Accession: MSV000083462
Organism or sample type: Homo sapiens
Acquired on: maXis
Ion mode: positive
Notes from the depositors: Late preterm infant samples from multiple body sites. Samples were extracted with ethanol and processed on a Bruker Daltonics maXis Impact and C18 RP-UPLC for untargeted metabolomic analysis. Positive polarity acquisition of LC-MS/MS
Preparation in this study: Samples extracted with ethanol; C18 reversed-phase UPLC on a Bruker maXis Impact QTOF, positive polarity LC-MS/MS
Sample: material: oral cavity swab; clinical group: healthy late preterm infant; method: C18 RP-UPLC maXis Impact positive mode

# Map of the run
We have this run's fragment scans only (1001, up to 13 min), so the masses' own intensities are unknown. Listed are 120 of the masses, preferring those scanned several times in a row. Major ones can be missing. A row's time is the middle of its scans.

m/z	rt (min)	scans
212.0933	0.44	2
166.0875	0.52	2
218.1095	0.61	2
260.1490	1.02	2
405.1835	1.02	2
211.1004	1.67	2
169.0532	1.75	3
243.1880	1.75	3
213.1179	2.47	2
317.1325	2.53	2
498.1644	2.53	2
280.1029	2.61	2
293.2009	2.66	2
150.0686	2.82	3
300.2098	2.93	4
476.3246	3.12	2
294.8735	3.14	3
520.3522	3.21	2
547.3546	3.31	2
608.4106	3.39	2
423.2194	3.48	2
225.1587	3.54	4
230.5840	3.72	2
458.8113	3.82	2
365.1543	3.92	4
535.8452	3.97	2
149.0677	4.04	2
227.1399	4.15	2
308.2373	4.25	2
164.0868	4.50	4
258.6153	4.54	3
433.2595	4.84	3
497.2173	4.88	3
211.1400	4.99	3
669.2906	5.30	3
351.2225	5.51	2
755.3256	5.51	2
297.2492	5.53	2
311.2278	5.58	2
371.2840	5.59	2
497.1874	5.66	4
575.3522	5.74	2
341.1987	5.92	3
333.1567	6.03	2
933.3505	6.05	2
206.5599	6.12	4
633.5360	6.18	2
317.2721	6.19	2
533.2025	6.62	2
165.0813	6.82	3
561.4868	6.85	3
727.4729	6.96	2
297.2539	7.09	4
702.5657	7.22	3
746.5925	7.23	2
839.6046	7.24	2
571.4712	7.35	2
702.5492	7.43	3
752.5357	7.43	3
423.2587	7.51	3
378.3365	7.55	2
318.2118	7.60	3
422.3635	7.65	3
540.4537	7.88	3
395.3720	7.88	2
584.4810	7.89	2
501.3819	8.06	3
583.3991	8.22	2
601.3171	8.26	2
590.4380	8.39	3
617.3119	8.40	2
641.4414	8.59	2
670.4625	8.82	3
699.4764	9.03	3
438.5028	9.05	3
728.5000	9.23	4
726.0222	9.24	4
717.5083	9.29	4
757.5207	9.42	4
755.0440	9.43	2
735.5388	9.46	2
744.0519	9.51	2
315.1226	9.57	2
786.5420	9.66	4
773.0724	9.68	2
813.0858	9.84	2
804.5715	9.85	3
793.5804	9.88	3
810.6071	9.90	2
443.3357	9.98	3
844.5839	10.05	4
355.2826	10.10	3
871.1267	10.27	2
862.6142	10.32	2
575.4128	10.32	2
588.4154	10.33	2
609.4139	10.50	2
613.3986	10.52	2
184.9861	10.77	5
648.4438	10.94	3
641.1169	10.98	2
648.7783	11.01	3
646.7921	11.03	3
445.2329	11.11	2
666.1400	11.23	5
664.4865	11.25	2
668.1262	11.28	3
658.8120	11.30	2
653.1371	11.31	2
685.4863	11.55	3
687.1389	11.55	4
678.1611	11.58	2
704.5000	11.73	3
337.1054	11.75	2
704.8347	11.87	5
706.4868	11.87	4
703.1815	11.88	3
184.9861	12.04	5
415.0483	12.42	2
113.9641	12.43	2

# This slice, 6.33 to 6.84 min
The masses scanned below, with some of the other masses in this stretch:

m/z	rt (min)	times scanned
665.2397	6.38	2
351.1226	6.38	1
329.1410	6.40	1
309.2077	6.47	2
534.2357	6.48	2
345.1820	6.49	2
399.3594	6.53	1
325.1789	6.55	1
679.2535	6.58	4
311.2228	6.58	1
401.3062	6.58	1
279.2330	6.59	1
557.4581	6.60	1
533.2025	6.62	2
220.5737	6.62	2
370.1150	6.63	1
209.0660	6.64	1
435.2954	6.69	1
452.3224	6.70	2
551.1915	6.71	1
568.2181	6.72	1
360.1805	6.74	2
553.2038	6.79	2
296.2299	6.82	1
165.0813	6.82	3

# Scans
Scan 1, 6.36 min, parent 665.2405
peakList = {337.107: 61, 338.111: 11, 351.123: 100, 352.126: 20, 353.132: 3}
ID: Formula candidates: C27H41N2O17+, score 0.08.

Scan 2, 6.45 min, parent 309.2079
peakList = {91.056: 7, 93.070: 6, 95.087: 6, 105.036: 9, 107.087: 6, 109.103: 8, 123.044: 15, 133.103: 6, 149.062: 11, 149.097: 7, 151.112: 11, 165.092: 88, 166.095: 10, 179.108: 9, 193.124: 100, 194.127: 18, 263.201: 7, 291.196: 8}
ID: C18H29O4+; most likely C18H28O4 as [M+H]+. No structure assigned. (p = 0.93).
Assigned peaks: 291.196 = C18H27O3+ (loss of H2O); 263.201 = C17H27O2+ (loss of CH2O2); 193.124 = C12H17O2+ (loss of C6H12O2); 179.108 = C11H15O2+ (loss of C7H14O2); 165.092 = C10H13O2+ (loss of C8H16O2); 151.112 = C10H15O+ (loss of C8H14O3); 149.097 = C10H13O+ (loss of C8H16O3); 133.103 = C10H13+ (loss of C8H16O4); 123.044 = C7H7O2+ (loss of C11H22O2); 109.103 = C8H13+; 107.087 = C8H11+; 95.087 = C7H11+; 93.070 = C7H9+; 91.056 = C7H7+

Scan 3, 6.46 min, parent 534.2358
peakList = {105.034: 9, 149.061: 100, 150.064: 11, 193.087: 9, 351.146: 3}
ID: C27H36NO10+; most likely C27H32O10 as [M+NH4]+. No structure assigned. (p = 0.96).
Assigned peaks: 193.087 = C11H13O3+; 149.061 = C9H9O2+; 105.034 = C7H5O+
Chance of each structure for C27H32O10 [M+NH4]+: O=C(CCCC(=O)OCCOCCOC(=O)c1ccccc1)OCCOCCOC(=O)c1ccccc1 (in silico) 0.20; something else 0.80

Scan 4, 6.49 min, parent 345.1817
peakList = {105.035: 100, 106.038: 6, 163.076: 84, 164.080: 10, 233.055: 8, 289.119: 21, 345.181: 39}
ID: C15H31NaO5P+; most likely C15H31O5P as [M+Na]+. No structure assigned. This scan alone may not settle the call. (p = 0.72).
Assigned peaks: 345.181 = precursor; 289.119 = C11H23NaO5P+ (loss of C4H8); 233.055 = C7H15NaO5P+ (loss of C8H16); 163.076 = C10H11O2+; 105.035 = C7H5O+
Chance of each structure for C15H31O5P [M+Na]+: butyl 3-dibutoxyphosphorylpropanoate, CCCCOC(=O)CCP(=O)(OCCCC)OCCCC 0.33; butyl 2-dibutoxyphosphorylpropanoate, CCCCOC(=O)C(C)P(=O)(OCCCC)OCCCC 0.05; something else 0.62

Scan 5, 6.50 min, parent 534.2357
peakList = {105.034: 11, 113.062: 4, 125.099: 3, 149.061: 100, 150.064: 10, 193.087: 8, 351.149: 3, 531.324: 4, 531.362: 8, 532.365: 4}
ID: C27H36NO10+; most likely C27H32O10 as [M+NH4]+. No structure assigned. (p = 0.87). Likely class: Benzene and substituted derivatives. This scan alone may not settle the call.
Assigned peaks: 193.087 = C11H13O3+; 149.061 = C9H9O2+; 105.034 = C7H5O+
Chance of each structure for C27H32O10 [M+NH4]+: O=C(CCCC(=O)OCCOCCOC(=O)c1ccccc1)OCCOCCOC(=O)c1ccccc1 (in silico) 0.13; CC(CC(=O)OCCOCCOC(=O)c1ccccc1)C(=O)OCCOCCOC(=O)c1ccccc1 (in silico) 0.03; something else 0.84

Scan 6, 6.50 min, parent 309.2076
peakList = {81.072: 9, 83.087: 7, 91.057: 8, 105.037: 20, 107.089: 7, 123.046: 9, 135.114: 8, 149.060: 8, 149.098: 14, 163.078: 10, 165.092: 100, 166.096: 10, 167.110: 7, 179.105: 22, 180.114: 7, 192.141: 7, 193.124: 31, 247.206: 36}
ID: Best ion formula, uncertain: C18H29O4+. (p = 0.59).
Assigned peaks: 247.206 = C17H27O+ (loss of CH2O3); 193.124 = C12H17O2+ (loss of C6H12O2); 179.105 = C11H15O2+ (loss of C7H14O2); 165.092 = C10H13O2+ (loss of C8H16O2); 149.060 = C9H9O2+ (loss of C9H20O2); 123.046 = C7H7O2+ (loss of C11H22O2); 83.087 = C6H11+

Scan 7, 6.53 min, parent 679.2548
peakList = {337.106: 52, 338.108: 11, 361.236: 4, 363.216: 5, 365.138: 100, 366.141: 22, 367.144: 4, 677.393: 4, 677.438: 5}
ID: C38H40NaO10+; most likely C19H20O5 as [2M+Na]+. No structure assigned. Another ion of the same compound would help confirm this. (p = 0.73)

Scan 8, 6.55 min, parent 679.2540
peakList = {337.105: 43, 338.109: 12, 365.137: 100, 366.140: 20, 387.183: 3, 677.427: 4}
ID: Best ion formula, uncertain: C38H40NaO10+. Another ion of the same compound would help confirm this. (p = 0.71)

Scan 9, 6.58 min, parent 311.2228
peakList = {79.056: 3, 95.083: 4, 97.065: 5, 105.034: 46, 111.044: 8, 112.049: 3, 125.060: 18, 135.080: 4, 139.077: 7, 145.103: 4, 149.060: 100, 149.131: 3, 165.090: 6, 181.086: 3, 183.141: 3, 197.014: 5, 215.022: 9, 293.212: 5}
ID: Best ion formula, uncertain: C18H31O4+. This scan alone may not settle the call. (p = 0.81).
Assigned peaks: 293.212 = C18H29O3+ (loss of H2O); 165.090 = C10H13O2+ (loss of C8H18O2); 149.060 = C9H9O2+; 139.077 = C8H11O2+ (loss of C10H20O2); 135.080 = C9H11O+ (loss of C9H20O3); 125.060 = C7H9O2+ (loss of C11H22O2); 111.044 = C6H7O2+; 105.034 = C7H5O+; 97.065 = C6H9O+

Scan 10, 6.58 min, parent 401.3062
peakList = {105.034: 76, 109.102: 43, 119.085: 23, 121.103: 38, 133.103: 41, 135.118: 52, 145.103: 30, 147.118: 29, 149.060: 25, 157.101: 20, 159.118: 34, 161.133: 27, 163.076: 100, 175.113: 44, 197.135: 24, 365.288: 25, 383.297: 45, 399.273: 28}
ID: Best ion formula, uncertain: C26H41O3+. (p = 0.86).
Assigned peaks: 383.297 = C26H39O2+ (loss of H2O); 365.288 = C26H37O+ (loss of 2 H2O); 197.135 = C15H17+; 175.113 = C12H15O+; 163.076 = C10H11O2+; 161.133 = C12H17+; 159.118 = C12H15+; 157.101 = C12H13+; 149.060 = C9H9O2+; 147.118 = C11H15+; 145.103 = C11H13+; 135.118 = C10H15+; 133.103 = C10H13+; 121.103 = C9H13+; 119.085 = C9H11+; 109.102 = C8H13+; 105.034 = C7H5O+

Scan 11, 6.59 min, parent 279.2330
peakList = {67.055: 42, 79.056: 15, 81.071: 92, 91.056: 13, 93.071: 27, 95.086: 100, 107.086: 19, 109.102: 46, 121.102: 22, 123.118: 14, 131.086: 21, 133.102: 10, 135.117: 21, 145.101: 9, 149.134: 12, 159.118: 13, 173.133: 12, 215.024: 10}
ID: Lipid FA 18:3 (C18H30O2, [M+H]+), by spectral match. Double-bond position and branching are not determined.
Assigned peaks: 149.134 = C11H17+ (loss of C7H14O2); 145.101 = C11H13+; 135.117 = C10H15+ (loss of C8H16O2); 133.102 = C10H13+ (loss of C8H18O2); 131.086 = C10H11+; 123.118 = C9H15+ (loss of C9H16O2); 121.102 = C9H13+ (loss of C9H18O2); 109.102 = C8H13+ (loss of C10H18O2); 107.086 = C8H11+ (loss of C10H20O2); 95.086 = C7H11+ (loss of C11H20O2); 93.071 = C7H9+ (loss of C11H22O2); 91.056 = C7H7+ (loss of C11H24O2); 81.071 = C6H9+ (loss of C12H22O2); 79.056 = C6H7+; 67.055 = C5H7+

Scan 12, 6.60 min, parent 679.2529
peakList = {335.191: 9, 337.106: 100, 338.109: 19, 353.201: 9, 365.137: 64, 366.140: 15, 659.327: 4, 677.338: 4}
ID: Best ion formula, uncertain: C38H40NaO10+. Another ion of the same compound would help confirm this. (p = 0.63)

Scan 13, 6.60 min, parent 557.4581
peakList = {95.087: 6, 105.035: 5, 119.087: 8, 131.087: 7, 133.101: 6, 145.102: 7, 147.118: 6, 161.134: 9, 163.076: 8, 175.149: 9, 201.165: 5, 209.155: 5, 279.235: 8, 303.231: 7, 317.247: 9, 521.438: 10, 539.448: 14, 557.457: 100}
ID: Appears at about the same time as scan 11, and the two masses fit one molecule, C18H30O2, as [M+H]+ there and [2M+H]+ here. That would make the ion C36H61O4+.
Assigned peaks: 557.457 = precursor; 539.448 = C36H59O3+ (loss of H2O); 521.438 = C36H57O2+ (loss of 2 H2O); 317.247 = C21H33O2+; 303.231 = C20H31O2+; 279.235 = C18H31O2+; 209.155 = C13H21O2+; 201.165 = C15H21+; 175.149 = C13H19+; 163.076 = C10H11O2+; 161.134 = C12H17+; 147.118 = C11H15+; 145.102 = C11H13+; 133.101 = C10H13+; 131.087 = C10H11+; 119.087 = C9H11+; 105.035 = C7H5O+; 95.087 = C7H11+

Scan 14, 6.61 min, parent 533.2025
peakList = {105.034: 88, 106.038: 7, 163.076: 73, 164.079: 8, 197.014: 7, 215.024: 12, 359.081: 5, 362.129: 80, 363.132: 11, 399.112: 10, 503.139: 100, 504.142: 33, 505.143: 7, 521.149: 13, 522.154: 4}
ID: Best ion formula, uncertain: C26H26FN8O4+. The call may need more than this one scan. (p = 0.76).
Chance of each structure for C26H25FN8O4 [M+H]+: C#CCN(Cc1cc2c(=O)[nH]c(C)nc2cc1C)c1ccc(C(=O)NC(CCc2nn[nH]n2)C(=O)O)c(F)c1 0.57; something else 0.43

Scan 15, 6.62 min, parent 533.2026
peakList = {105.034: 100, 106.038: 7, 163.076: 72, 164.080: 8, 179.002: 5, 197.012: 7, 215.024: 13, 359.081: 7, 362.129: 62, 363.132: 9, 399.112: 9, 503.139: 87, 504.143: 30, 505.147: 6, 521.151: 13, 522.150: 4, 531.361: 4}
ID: Best ion formula, uncertain: C26H26FN8O4+. The call may need more than this one scan. (p = 0.76).
Chance of each structure for C26H25FN8O4 [M+H]+: C#CCN(Cc1cc2c(=O)[nH]c(C)nc2cc1C)c1ccc(C(=O)NC(CCc2nn[nH]n2)C(=O)O)c(F)c1 0.57; something else 0.43

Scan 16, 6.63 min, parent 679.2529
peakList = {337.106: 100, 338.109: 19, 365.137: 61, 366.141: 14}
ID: Formula candidates: C40H39O10+, score 0.12.

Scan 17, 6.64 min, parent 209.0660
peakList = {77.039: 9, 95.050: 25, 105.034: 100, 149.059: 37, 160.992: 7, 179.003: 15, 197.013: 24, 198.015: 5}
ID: The ion at 105.034 would be the monomer if this is a proton-bound dimer. Formula candidates: C8H9N4O3+, score 0.56. If right, neutral C8H8N4O3, [M+H]+. If C8H9N4O3+: assigned product ions: 95.050 C6H7O+, 77.039 C6H5+.

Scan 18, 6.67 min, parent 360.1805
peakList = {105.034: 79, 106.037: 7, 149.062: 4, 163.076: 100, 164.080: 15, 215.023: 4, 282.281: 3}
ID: Tentatively Di(propylene glycol) dibenzoate, CC(COCC(C)OC(=O)c1ccccc1)OC(=O)c1ccccc1 (C20H22O5, [M+NH4]+). (p = 0.63).
Assigned peaks: 163.076 = C10H11O2+ (loss of C10H15NO3); 105.034 = C7H5O+
Chance of each structure for C20H22O5 [M+NH4]+: Di(propylene glycol) dibenzoate, CC(COCC(C)OC(=O)c1ccccc1)OC(=O)c1ccccc1 0.63; 2-(2-benzoyloxypropoxy)propyl benzoate, CC(COC(=O)c1ccccc1)OCC(C)OC(=O)c1ccccc1 0.14; 2-(1-benzoyloxypropan-2-yloxy)propyl benzoate, CC(COC(=O)c1ccccc1)OC(C)COC(=O)c1ccccc1 0.06; 3-(3-benzoyloxypropoxy)propyl benzoate, O=C(OCCCOCCCOC(=O)c1ccccc1)c1ccccc1 0.04; something else 0.13

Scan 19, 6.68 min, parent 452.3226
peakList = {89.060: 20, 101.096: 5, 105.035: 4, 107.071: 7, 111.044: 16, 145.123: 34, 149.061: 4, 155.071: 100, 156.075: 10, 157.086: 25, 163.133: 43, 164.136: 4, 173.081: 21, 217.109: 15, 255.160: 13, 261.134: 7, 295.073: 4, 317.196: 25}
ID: Tentatively Bis[2-(2-butoxyethoxy)ethyl] hexandioate, CCCCOCCOCCOC(=O)CCCCC(=O)OCCOCCOCCCC (C22H42O8, [M+NH4]+). (p = 0.67).
Assigned peaks: 217.109 = C10H17O5+; 173.081 = C8H13O4+; 163.133 = C8H19O3+; 157.086 = C8H13O3+; 155.071 = C8H11O3+; 149.061 = C9H9O2+; 145.123 = C8H17O2+; 111.044 = C6H7O2+; 107.071 = C4H11O3+; 101.096 = C6H13O+; 89.060 = C4H9O2+
Chance of each structure for C22H42O8 [M+NH4]+: Bis[2-(2-butoxyethoxy)ethyl] hexandioate, CCCCOCCOCCOC(=O)CCCCC(=O)OCCOCCOCCCC 0.67; bis[2-[2-(2-methylpropoxy)ethoxy]ethyl] hexanedioate, CC(C)COCCOCCOC(=O)CCCCC(=O)OCCOCCOCC(C)C 0.05; something else 0.28

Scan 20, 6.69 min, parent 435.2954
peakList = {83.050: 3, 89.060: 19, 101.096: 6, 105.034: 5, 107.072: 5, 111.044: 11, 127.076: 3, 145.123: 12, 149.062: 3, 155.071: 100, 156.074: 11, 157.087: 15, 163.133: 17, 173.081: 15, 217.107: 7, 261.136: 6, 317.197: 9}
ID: Comes out with scan 19, and together they fit one molecule, C22H42O8, as [M+NH4]+ there and [M+H]+ here. C22H42O8, [M+H]+: Bis[2-(2-butoxyethoxy)ethyl] hexandioate or an isomer (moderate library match). C(COC(=O)CCCCC(=O)OCCOCCOCCCC)OCCOCCCC.
Assigned peaks: 317.197 = C16H29O6+ (loss of C6H14O2); 261.136 = C12H21O6+ (loss of C10H22O2); 217.107 = C10H17O5+; 173.081 = C8H13O4+; 163.133 = C8H19O3+; 157.087 = C8H13O3+; 155.071 = C8H11O3+; 145.123 = C8H17O2+; 127.076 = C7H11O2+; 111.044 = C6H7O2+; 107.072 = C4H11O3+; 101.096 = C6H13O+; 89.060 = C4H9O2+; 83.050 = C5H7O+

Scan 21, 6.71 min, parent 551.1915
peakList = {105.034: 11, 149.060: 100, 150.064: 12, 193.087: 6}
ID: Best ion formula, uncertain: C30H31O10+. This scan alone may not settle the call. (p = 0.83).
Assigned peaks: 193.087 = C11H13O3+; 149.060 = C9H9O2+; 105.034 = C7H5O+

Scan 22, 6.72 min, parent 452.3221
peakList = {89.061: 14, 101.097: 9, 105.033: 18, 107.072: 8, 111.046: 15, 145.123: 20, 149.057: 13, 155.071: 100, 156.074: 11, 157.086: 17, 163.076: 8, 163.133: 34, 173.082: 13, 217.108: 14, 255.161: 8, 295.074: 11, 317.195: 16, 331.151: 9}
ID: [M+NH4]+ of C22H42O8; a weak lead is Bis[2-(2-butoxyethoxy)ethyl] hexandioate, CCCCOCCOCCOC(=O)CCCCC(=O)OCCOCCOCCCC or something close to it. (p = 0.58).
Assigned peaks: 217.108 = C10H17O5+; 173.082 = C8H13O4+; 163.133 = C8H19O3+; 163.076 = C10H11O2+; 157.086 = C8H13O3+; 155.071 = C8H11O3+; 145.123 = C8H17O2+; 111.046 = C6H7O2+; 107.072 = C4H11O3+; 105.033 = C7H5O+; 101.097 = C6H13O+; 89.061 = C4H9O2+
Chance of each structure for C22H42O8 [M+NH4]+: Bis[2-(2-butoxyethoxy)ethyl] hexandioate, CCCCOCCOCCOC(=O)CCCCC(=O)OCCOCCOCCCC 0.32; something else 0.68

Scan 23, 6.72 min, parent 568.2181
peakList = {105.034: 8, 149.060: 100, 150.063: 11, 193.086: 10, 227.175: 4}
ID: C30H34NO10+; most likely C30H30O10 as [M+NH4]+. No structure assigned. (p = 0.97).
Assigned peaks: 193.086 = C11H13O3+; 149.060 = C9H9O2+; 105.034 = C7H5O+
Chance of each structure for C30H30O10 [M+NH4]+: O=C(OCCOCCOC(=O)c1ccccc1C(=O)OCCOCCOC(=O)c1ccccc1)c1ccccc1 (in silico) 0.19; something else 0.81

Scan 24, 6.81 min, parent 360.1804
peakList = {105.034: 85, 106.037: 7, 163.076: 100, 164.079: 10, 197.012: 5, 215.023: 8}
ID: Tentatively Di(propylene glycol) dibenzoate, CC(COCC(C)OC(=O)c1ccccc1)OC(=O)c1ccccc1 (C20H22O5, [M+NH4]+). (p = 0.63).
Assigned peaks: 163.076 = C10H11O2+ (loss of C10H15NO3); 105.034 = C7H5O+
Chance of each structure for C20H22O5 [M+NH4]+: Di(propylene glycol) dibenzoate, CC(COCC(C)OC(=O)c1ccccc1)OC(=O)c1ccccc1 0.63; 2-(2-benzoyloxypropoxy)propyl benzoate, CC(COC(=O)c1ccccc1)OCC(C)OC(=O)c1ccccc1 0.14; 2-(1-benzoyloxypropan-2-yloxy)propyl benzoate, CC(COC(=O)c1ccccc1)OC(C)COC(=O)c1ccccc1 0.06; 3-(3-benzoyloxypropoxy)propyl benzoate, O=C(OCCCOCCCOC(=O)c1ccccc1)c1ccccc1 0.04; something else 0.13

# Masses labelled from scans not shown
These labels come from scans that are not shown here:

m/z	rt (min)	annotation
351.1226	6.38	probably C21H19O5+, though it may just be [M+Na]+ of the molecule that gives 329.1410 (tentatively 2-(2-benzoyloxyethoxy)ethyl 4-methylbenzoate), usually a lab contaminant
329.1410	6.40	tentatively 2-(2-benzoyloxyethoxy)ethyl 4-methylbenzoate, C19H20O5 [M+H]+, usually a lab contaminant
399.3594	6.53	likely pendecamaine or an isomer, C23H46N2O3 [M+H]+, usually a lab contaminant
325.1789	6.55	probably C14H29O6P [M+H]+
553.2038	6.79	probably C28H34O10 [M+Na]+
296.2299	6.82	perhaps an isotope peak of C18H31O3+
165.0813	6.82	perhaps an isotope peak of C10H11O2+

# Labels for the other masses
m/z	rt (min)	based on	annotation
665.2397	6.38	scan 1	unknown
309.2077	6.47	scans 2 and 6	probably C18H28O4 [M+H]+
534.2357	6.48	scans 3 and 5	probably C27H32O10 [M+NH4]+
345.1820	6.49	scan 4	probably C15H31O5P [M+Na]+
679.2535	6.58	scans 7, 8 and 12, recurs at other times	probably C19H20O5 [2M+Na]+ (perhaps background, or a peak's tail)
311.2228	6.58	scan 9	tentatively C18H31O4+
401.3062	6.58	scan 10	tentatively C26H41O3+
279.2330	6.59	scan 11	putatively FA 18:3, C18H30O2 [M+H]+
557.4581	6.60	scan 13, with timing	probably [2M+H]+ of the molecule that gives 279.2330 (putatively FA 18:3)
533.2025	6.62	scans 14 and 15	tentatively C26H26FN8O4+
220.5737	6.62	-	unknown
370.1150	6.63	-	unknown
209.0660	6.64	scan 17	unknown
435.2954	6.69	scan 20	tentatively Bis[2-(2-butoxyethoxy)ethyl] hexandioate or an isomer, C22H42O8 [M+H]+, usually a lab contaminant
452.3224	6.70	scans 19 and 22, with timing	probably [M+NH4]+ of the molecule that gives 435.2954 (tentatively Bis[2-(2-butoxyethoxy)ethyl] hexandioate or an isomer), usually a lab contaminant
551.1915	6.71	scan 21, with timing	probably [M+H]+ of the molecule that gives 568.2181 (C30H30O10)
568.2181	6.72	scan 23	probably C30H30O10 [M+NH4]+
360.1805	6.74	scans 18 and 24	tentatively Di(propylene glycol) dibenzoate, C20H22O5 [M+NH4]+, usually a lab contaminant

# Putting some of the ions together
- At 6.59 min, 2 masses probably come from one molecule, putatively FA 18:3 (C18H30O2): 279.2330 [M+H]+ and 557.4581 [2M+H]+.
- At 6.69 min, 2 masses probably come from one molecule, tentatively Bis[2-(2-butoxyethoxy)ethyl] hexandioate or an isomer (C22H42O8), usually a lab contaminant: 435.2954 [M+H]+ and 452.3224 [M+NH4]+.
- At 6.72 min, 2 masses probably come from one molecule, C30H30O10: 568.2181 [M+NH4]+ and 551.1915 [M+H]+.